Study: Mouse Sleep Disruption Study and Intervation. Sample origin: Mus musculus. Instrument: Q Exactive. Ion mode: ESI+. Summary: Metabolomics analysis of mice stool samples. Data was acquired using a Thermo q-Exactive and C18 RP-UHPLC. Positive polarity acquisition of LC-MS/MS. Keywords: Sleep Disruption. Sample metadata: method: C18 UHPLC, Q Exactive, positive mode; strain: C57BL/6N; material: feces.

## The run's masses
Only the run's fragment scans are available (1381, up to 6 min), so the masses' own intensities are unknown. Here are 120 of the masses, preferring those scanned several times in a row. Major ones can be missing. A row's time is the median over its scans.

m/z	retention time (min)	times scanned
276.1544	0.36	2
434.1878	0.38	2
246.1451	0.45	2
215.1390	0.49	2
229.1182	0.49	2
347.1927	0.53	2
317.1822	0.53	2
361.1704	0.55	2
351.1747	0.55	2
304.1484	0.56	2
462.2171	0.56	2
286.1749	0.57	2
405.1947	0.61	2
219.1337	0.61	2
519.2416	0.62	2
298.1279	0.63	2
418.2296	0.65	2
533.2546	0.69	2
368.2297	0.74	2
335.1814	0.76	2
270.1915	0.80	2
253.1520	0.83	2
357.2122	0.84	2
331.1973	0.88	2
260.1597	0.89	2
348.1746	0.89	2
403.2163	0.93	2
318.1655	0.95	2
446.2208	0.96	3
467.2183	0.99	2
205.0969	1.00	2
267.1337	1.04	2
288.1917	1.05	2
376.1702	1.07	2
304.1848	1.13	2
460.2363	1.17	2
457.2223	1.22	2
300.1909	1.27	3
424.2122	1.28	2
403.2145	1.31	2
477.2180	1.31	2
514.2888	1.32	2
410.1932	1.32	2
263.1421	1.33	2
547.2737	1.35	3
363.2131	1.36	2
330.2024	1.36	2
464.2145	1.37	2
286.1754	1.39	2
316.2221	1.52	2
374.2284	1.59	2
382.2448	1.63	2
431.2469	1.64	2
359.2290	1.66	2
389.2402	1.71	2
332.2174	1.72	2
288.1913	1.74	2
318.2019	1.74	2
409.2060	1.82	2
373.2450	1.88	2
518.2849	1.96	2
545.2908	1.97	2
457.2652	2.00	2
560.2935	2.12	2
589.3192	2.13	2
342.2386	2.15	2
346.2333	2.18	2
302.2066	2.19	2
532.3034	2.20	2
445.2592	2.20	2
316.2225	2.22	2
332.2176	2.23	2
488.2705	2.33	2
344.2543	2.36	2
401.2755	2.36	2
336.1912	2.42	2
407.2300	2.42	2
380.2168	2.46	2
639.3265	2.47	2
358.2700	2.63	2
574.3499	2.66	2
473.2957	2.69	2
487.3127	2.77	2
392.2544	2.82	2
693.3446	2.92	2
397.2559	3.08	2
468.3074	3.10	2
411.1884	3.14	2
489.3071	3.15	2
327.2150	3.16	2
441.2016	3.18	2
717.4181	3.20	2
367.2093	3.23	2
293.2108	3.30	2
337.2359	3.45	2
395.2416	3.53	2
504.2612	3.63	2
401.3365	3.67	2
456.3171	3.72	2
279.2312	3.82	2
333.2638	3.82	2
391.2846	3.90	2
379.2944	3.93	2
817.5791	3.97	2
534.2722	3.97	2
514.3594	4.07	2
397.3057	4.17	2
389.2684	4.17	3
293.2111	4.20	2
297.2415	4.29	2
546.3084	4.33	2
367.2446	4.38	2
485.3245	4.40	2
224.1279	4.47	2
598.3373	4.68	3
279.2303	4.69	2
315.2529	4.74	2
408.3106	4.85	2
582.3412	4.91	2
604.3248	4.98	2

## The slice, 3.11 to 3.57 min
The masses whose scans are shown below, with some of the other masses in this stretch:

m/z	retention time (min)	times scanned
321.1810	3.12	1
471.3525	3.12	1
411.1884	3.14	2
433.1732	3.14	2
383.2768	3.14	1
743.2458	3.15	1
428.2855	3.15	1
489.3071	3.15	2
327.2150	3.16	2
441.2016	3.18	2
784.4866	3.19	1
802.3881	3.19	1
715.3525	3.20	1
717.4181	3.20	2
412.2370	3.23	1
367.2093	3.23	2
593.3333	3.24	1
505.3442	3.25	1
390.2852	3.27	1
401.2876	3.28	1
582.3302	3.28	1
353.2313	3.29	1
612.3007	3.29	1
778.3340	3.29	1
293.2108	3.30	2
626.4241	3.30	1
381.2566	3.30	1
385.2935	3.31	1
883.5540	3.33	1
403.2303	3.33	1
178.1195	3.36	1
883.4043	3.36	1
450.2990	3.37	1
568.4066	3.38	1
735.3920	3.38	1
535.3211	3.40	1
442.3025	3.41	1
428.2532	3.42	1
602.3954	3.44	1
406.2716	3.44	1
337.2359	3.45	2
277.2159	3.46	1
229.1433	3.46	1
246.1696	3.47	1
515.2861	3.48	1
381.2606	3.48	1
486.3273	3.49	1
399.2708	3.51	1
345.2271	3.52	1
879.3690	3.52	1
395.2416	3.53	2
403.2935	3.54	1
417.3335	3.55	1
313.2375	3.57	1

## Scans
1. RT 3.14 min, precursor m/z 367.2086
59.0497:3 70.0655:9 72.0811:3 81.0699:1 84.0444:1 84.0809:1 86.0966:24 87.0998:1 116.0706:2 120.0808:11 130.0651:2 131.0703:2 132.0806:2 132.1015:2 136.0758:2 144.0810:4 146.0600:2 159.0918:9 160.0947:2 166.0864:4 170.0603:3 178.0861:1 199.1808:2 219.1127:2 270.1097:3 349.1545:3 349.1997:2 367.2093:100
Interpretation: Fragments with one fitting formula: 159.0918 C10H11N2+, 144.0810 C10H10N+, 86.0966 C5H12N+, 70.0655 C4H8N+, 59.0497 C3H7O+. Tentative formulas, best first: C16H27N6O4+ 0.61. The first would be C16H26N6O4 as [M+H]+. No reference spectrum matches.

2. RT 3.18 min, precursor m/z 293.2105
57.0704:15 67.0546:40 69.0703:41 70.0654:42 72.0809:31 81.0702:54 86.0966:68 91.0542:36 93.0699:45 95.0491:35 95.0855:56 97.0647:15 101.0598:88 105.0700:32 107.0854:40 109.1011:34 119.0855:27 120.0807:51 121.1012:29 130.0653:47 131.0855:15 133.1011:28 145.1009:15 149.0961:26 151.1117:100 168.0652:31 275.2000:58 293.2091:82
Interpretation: Neutral losses: H2O to 275.2000. Fragments with one fitting formula: 101.0598 C5H9O2+, 95.0855 C7H11+, 93.0699 C7H9+, 86.0966 C5H12N+, 81.0702 C6H9+. No confident formula. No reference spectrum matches.

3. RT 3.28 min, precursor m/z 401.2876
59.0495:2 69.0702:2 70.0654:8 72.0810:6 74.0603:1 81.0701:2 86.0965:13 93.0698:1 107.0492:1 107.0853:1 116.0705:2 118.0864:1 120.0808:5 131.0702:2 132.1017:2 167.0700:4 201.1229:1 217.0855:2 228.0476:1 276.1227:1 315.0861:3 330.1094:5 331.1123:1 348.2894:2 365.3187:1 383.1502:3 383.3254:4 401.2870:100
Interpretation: Fragments with one fitting formula: 116.0705 C5H10NO2+, 86.0965 C5H12N+, 72.0810 C4H10N+, 70.0654 C4H8N+, 59.0495 C3H7O+. No confident formula. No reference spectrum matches.

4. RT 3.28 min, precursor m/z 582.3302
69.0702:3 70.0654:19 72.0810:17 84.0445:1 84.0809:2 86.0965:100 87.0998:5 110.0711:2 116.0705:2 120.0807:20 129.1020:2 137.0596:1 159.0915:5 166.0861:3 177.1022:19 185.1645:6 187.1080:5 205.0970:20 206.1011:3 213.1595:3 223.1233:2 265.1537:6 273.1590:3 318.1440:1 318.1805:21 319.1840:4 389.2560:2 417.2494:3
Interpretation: Ion C31H44N5O6+, likely [M+H]+ of C31H43N5O6; structure open. This scan alone may not settle the call. Estimated probability 0.81.
Structure candidates for C31H43N5O6 [M+H]+, most likely first: CCC(C)C(NC(=O)C(Cc1ccccc1)NC(=O)CN)C(=O)NC(C(=O)NC(Cc1ccccc1)C(=O)O)C(C)C (in silico), p=0.16 | something else, p=0.84

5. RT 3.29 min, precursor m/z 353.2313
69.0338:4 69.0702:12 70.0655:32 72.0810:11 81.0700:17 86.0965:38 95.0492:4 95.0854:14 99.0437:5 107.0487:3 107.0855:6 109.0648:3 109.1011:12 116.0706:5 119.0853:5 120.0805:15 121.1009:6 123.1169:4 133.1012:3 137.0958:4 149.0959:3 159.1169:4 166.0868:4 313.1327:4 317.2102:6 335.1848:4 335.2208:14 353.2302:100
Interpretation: Neutral losses: H2O to 335.2208, 2 H2O to 317.2102. Fragments with one fitting formula: 109.1011 C8H13+, 95.0854 C7H11+, 86.0965 C5H12N+, 81.0700 C6H9+, 70.0655 C4H8N+. No confident formula. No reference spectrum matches.

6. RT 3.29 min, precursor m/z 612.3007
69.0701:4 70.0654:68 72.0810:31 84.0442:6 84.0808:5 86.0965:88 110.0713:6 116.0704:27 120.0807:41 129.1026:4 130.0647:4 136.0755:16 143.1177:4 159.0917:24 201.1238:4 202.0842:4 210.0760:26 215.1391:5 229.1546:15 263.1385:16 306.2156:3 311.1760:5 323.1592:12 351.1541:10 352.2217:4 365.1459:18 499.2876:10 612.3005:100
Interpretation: Fragments with one fitting formula: 159.0917 C10H11N2+, 116.0704 C5H10NO2+, 86.0965 C5H12N+, 72.0810 C4H10N+, 70.0654 C4H8N+. No confident formula. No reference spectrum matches.

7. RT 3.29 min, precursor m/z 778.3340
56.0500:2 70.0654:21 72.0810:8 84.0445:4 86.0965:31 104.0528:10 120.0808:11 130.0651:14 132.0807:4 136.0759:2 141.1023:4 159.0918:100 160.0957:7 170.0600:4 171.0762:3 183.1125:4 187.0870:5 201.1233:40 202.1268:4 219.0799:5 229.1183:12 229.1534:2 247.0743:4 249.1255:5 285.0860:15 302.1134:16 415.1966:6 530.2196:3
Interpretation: Fragments with one fitting formula: 159.0918 C10H11N2+, 130.0651 C9H8N+, 86.0965 C5H12N+, 72.0810 C4H10N+, 70.0654 C4H8N+. No confident formula. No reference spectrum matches.

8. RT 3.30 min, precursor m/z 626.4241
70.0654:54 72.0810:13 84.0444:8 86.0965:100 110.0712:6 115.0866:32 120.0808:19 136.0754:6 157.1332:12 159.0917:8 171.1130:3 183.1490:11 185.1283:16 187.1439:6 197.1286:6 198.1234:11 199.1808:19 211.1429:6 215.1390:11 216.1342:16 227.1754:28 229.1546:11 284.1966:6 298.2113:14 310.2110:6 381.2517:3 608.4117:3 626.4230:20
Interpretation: Ion C30H56N7O7+, likely [M+H]+ of C30H55N7O7; structure open. Estimated probability 0.90. Likely class: Carboxylic acids and derivatives. This scan alone may not settle the call.

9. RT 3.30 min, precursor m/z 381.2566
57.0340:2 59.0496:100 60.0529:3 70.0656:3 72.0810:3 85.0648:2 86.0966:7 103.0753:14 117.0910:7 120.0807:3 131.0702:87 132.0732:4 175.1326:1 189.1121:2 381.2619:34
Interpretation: Fragments with one fitting formula: 86.0966 C5H12N+, 59.0496 C3H7O+. No confident formula. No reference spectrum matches.

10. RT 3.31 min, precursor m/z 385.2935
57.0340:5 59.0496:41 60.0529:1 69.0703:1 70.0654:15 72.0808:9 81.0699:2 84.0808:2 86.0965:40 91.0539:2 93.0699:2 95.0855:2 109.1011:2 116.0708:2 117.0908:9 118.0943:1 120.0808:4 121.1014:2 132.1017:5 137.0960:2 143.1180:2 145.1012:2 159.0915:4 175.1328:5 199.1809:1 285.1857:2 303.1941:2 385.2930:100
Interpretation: Fragments with one fitting formula: 86.0965 C5H12N+, 72.0808 C4H10N+, 70.0654 C4H8N+, 59.0496 C3H7O+, 57.0340 C3H5O+. No confident formula. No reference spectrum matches.

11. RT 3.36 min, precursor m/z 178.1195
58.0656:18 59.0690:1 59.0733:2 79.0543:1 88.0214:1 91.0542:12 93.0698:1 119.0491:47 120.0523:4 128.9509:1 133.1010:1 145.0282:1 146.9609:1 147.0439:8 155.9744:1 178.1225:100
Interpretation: Ion C11H16NO+, likely [M+H]+ of C11H15NO; structure open. Estimated probability 0.79.

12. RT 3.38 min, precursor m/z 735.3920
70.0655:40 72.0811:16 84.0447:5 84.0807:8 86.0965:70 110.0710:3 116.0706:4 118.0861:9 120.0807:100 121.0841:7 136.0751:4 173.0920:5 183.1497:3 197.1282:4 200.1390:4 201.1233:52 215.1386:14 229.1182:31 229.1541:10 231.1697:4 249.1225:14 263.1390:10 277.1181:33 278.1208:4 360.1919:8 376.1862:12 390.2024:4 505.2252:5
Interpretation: Ion C35H55N6O11+, likely [M+H]+ of C35H54N6O11; structure open. Estimated probability 0.88. Likely class: Polypeptides. This scan alone may not settle the call.

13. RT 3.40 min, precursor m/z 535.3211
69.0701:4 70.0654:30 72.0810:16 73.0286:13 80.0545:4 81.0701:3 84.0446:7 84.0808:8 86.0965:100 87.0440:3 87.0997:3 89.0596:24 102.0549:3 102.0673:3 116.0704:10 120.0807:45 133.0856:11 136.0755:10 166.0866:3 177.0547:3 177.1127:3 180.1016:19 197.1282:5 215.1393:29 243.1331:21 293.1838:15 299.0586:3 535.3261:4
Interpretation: Fragments with one fitting formula: 89.0596 C4H9O2+, 86.0965 C5H12N+, 73.0286 C3H5O2+, 72.0810 C4H10N+, 70.0654 C4H8N+. Tentative formulas, best first: C25H47N2O10+ 0.16. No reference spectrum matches.

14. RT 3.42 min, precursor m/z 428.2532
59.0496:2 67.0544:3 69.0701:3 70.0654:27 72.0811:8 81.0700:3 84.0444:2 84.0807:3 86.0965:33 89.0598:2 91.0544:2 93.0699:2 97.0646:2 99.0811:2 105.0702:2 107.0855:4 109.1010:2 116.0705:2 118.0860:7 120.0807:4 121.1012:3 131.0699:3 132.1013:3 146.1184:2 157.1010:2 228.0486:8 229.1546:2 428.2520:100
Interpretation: Ion C22H35N3NaO4+, likely [M+Na]+ of C22H35N3O4; structure open. Estimated probability 0.88. Likely class: Polypeptides. This ion alone may not settle the call.

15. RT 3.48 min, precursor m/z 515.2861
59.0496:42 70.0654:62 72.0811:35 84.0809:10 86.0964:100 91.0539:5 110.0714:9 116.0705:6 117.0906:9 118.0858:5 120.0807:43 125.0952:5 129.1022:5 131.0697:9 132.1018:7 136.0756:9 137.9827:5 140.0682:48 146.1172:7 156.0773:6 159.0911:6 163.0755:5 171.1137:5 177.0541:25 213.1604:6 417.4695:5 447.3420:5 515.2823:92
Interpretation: Fragments with one fitting formula: 86.0964 C5H12N+, 84.0809 C5H10N+, 72.0811 C4H10N+, 70.0654 C4H8N+, 59.0496 C3H7O+. No confident formula. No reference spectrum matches.

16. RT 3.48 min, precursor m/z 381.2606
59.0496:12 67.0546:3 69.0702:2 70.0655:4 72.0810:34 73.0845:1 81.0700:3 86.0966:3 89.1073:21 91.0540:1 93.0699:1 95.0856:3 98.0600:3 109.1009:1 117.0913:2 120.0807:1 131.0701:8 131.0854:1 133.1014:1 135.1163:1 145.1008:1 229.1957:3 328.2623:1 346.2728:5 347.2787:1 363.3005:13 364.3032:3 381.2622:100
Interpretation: Fragments with one fitting formula: 89.1073 C4H13N2+, 86.0966 C5H12N+, 72.0810 C4H10N+, 70.0655 C4H8N+, 59.0496 C3H7O+. No confident formula. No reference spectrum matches.

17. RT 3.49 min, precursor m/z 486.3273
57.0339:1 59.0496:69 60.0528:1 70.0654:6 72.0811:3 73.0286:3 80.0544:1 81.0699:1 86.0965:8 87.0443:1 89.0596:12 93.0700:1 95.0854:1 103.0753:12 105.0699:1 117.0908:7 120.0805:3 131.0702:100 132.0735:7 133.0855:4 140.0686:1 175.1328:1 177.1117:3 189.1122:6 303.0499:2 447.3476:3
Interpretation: Fragments with one fitting formula: 89.0596 C4H9O2+, 86.0965 C5H12N+, 70.0654 C4H8N+, 59.0496 C3H7O+. Tentative formulas, best first: C22H48NO10+ 0.36. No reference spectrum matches.

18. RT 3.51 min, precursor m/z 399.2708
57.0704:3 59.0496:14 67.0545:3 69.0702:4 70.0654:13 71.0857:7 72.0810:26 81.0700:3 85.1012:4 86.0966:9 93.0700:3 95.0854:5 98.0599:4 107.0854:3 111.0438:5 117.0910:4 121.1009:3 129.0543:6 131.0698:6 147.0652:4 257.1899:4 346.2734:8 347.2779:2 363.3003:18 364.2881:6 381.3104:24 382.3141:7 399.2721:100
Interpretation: Fragments with one fitting formula: 86.0966 C5H12N+, 72.0810 C4H10N+, 71.0857 C5H11+, 70.0654 C4H8N+, 59.0496 C3H7O+. No confident formula. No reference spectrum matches.

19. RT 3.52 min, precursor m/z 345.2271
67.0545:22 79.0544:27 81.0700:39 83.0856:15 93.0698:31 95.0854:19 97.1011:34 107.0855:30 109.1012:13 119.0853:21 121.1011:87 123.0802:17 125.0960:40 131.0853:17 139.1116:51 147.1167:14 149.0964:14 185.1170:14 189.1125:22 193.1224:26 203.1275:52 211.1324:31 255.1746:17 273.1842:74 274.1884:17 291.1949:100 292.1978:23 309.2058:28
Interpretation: Neutral losses: 2 H2O to 309.2058, 3 H2O to 291.1949. Fragments with one fitting formula: 121.1011 C9H13+, 107.0855 C8H11+, 97.1011 C7H13+, 93.0698 C7H9+, 81.0700 C6H9+. No confident formula. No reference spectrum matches.

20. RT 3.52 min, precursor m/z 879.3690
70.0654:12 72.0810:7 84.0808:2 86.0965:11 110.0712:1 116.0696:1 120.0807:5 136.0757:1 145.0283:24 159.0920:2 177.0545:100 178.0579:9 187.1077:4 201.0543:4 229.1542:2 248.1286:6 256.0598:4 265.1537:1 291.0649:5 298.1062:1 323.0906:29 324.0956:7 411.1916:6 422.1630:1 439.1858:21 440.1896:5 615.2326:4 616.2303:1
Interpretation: Fragments with one fitting formula: 86.0965 C5H12N+, 72.0810 C4H10N+, 70.0654 C4H8N+. No confident formula. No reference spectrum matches.

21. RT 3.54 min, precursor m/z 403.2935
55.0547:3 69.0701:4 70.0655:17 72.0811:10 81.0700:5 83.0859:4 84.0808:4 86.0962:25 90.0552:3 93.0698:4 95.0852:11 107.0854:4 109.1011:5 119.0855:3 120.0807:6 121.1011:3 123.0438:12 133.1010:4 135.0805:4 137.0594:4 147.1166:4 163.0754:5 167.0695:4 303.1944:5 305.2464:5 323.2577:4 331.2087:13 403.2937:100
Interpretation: Ion C22H40N2NaO3+, likely [M+Na]+ of C22H40N2O3; structure open. This ion alone may not settle the call. Estimated probability 0.76.

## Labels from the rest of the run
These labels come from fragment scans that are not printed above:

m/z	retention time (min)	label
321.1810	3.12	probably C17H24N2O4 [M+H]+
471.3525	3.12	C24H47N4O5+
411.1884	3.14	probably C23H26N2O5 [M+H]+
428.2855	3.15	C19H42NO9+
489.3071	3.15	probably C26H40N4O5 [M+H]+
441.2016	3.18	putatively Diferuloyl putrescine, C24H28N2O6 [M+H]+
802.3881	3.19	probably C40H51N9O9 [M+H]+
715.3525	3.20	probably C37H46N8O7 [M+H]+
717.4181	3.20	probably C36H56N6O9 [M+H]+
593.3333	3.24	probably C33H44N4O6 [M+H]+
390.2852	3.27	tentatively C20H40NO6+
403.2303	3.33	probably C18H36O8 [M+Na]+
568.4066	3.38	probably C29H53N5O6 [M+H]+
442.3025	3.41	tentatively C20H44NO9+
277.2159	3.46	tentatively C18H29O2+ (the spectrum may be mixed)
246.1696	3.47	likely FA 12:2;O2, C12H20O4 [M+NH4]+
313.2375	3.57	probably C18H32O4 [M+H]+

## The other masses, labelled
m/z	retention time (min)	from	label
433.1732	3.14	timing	probably [M+Na]+ of the molecule that gives 411.1884 (C23H26N2O5)
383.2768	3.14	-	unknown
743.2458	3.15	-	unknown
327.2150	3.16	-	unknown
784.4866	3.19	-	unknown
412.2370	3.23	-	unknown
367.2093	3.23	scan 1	unknown
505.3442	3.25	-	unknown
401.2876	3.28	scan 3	unknown
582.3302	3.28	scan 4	probably C31H43N5O6 [M+H]+
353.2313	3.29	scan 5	unknown
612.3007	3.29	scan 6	unknown
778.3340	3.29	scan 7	unknown
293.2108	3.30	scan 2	unknown
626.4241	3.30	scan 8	probably C30H55N7O7 [M+H]+
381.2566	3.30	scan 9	unknown
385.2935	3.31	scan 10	unknown
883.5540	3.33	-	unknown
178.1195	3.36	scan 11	probably C11H15NO [M+H]+
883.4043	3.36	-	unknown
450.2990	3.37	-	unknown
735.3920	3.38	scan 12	probably C35H54N6O11 [M+H]+
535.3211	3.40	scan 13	unknown
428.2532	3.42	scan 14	probably C22H35N3O4 [M+Na]+
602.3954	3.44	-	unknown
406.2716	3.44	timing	probably [M+H]+ of the molecule that gives 428.2532 (C22H35N3O4)
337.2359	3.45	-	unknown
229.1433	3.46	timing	probably [M+H]+ of the molecule that gives 246.1696 (likely FA 12:2;O2)
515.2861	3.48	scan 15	unknown
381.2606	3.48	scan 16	unknown
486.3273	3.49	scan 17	unknown
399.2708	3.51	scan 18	unknown
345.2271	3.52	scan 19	unknown
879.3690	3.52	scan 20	unknown
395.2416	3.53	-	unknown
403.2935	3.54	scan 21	probably C22H40N2O3 [M+Na]+
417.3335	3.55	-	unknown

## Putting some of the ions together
- At 3.14 min, 2 masses probably come from one molecule, C23H26N2O5: 411.1884 [M+H]+ and 433.1732 [M+Na]+.
- At 3.42 min, 2 masses probably come from one molecule, C22H35N3O4: 428.2532 [M+Na]+ and 406.2716 [M+H]+.
- At 3.47 min, 2 masses probably come from one molecule, likely FA 12:2;O2 (C12H20O4): 246.1696 [M+NH4]+ and 229.1433 [M+H]+.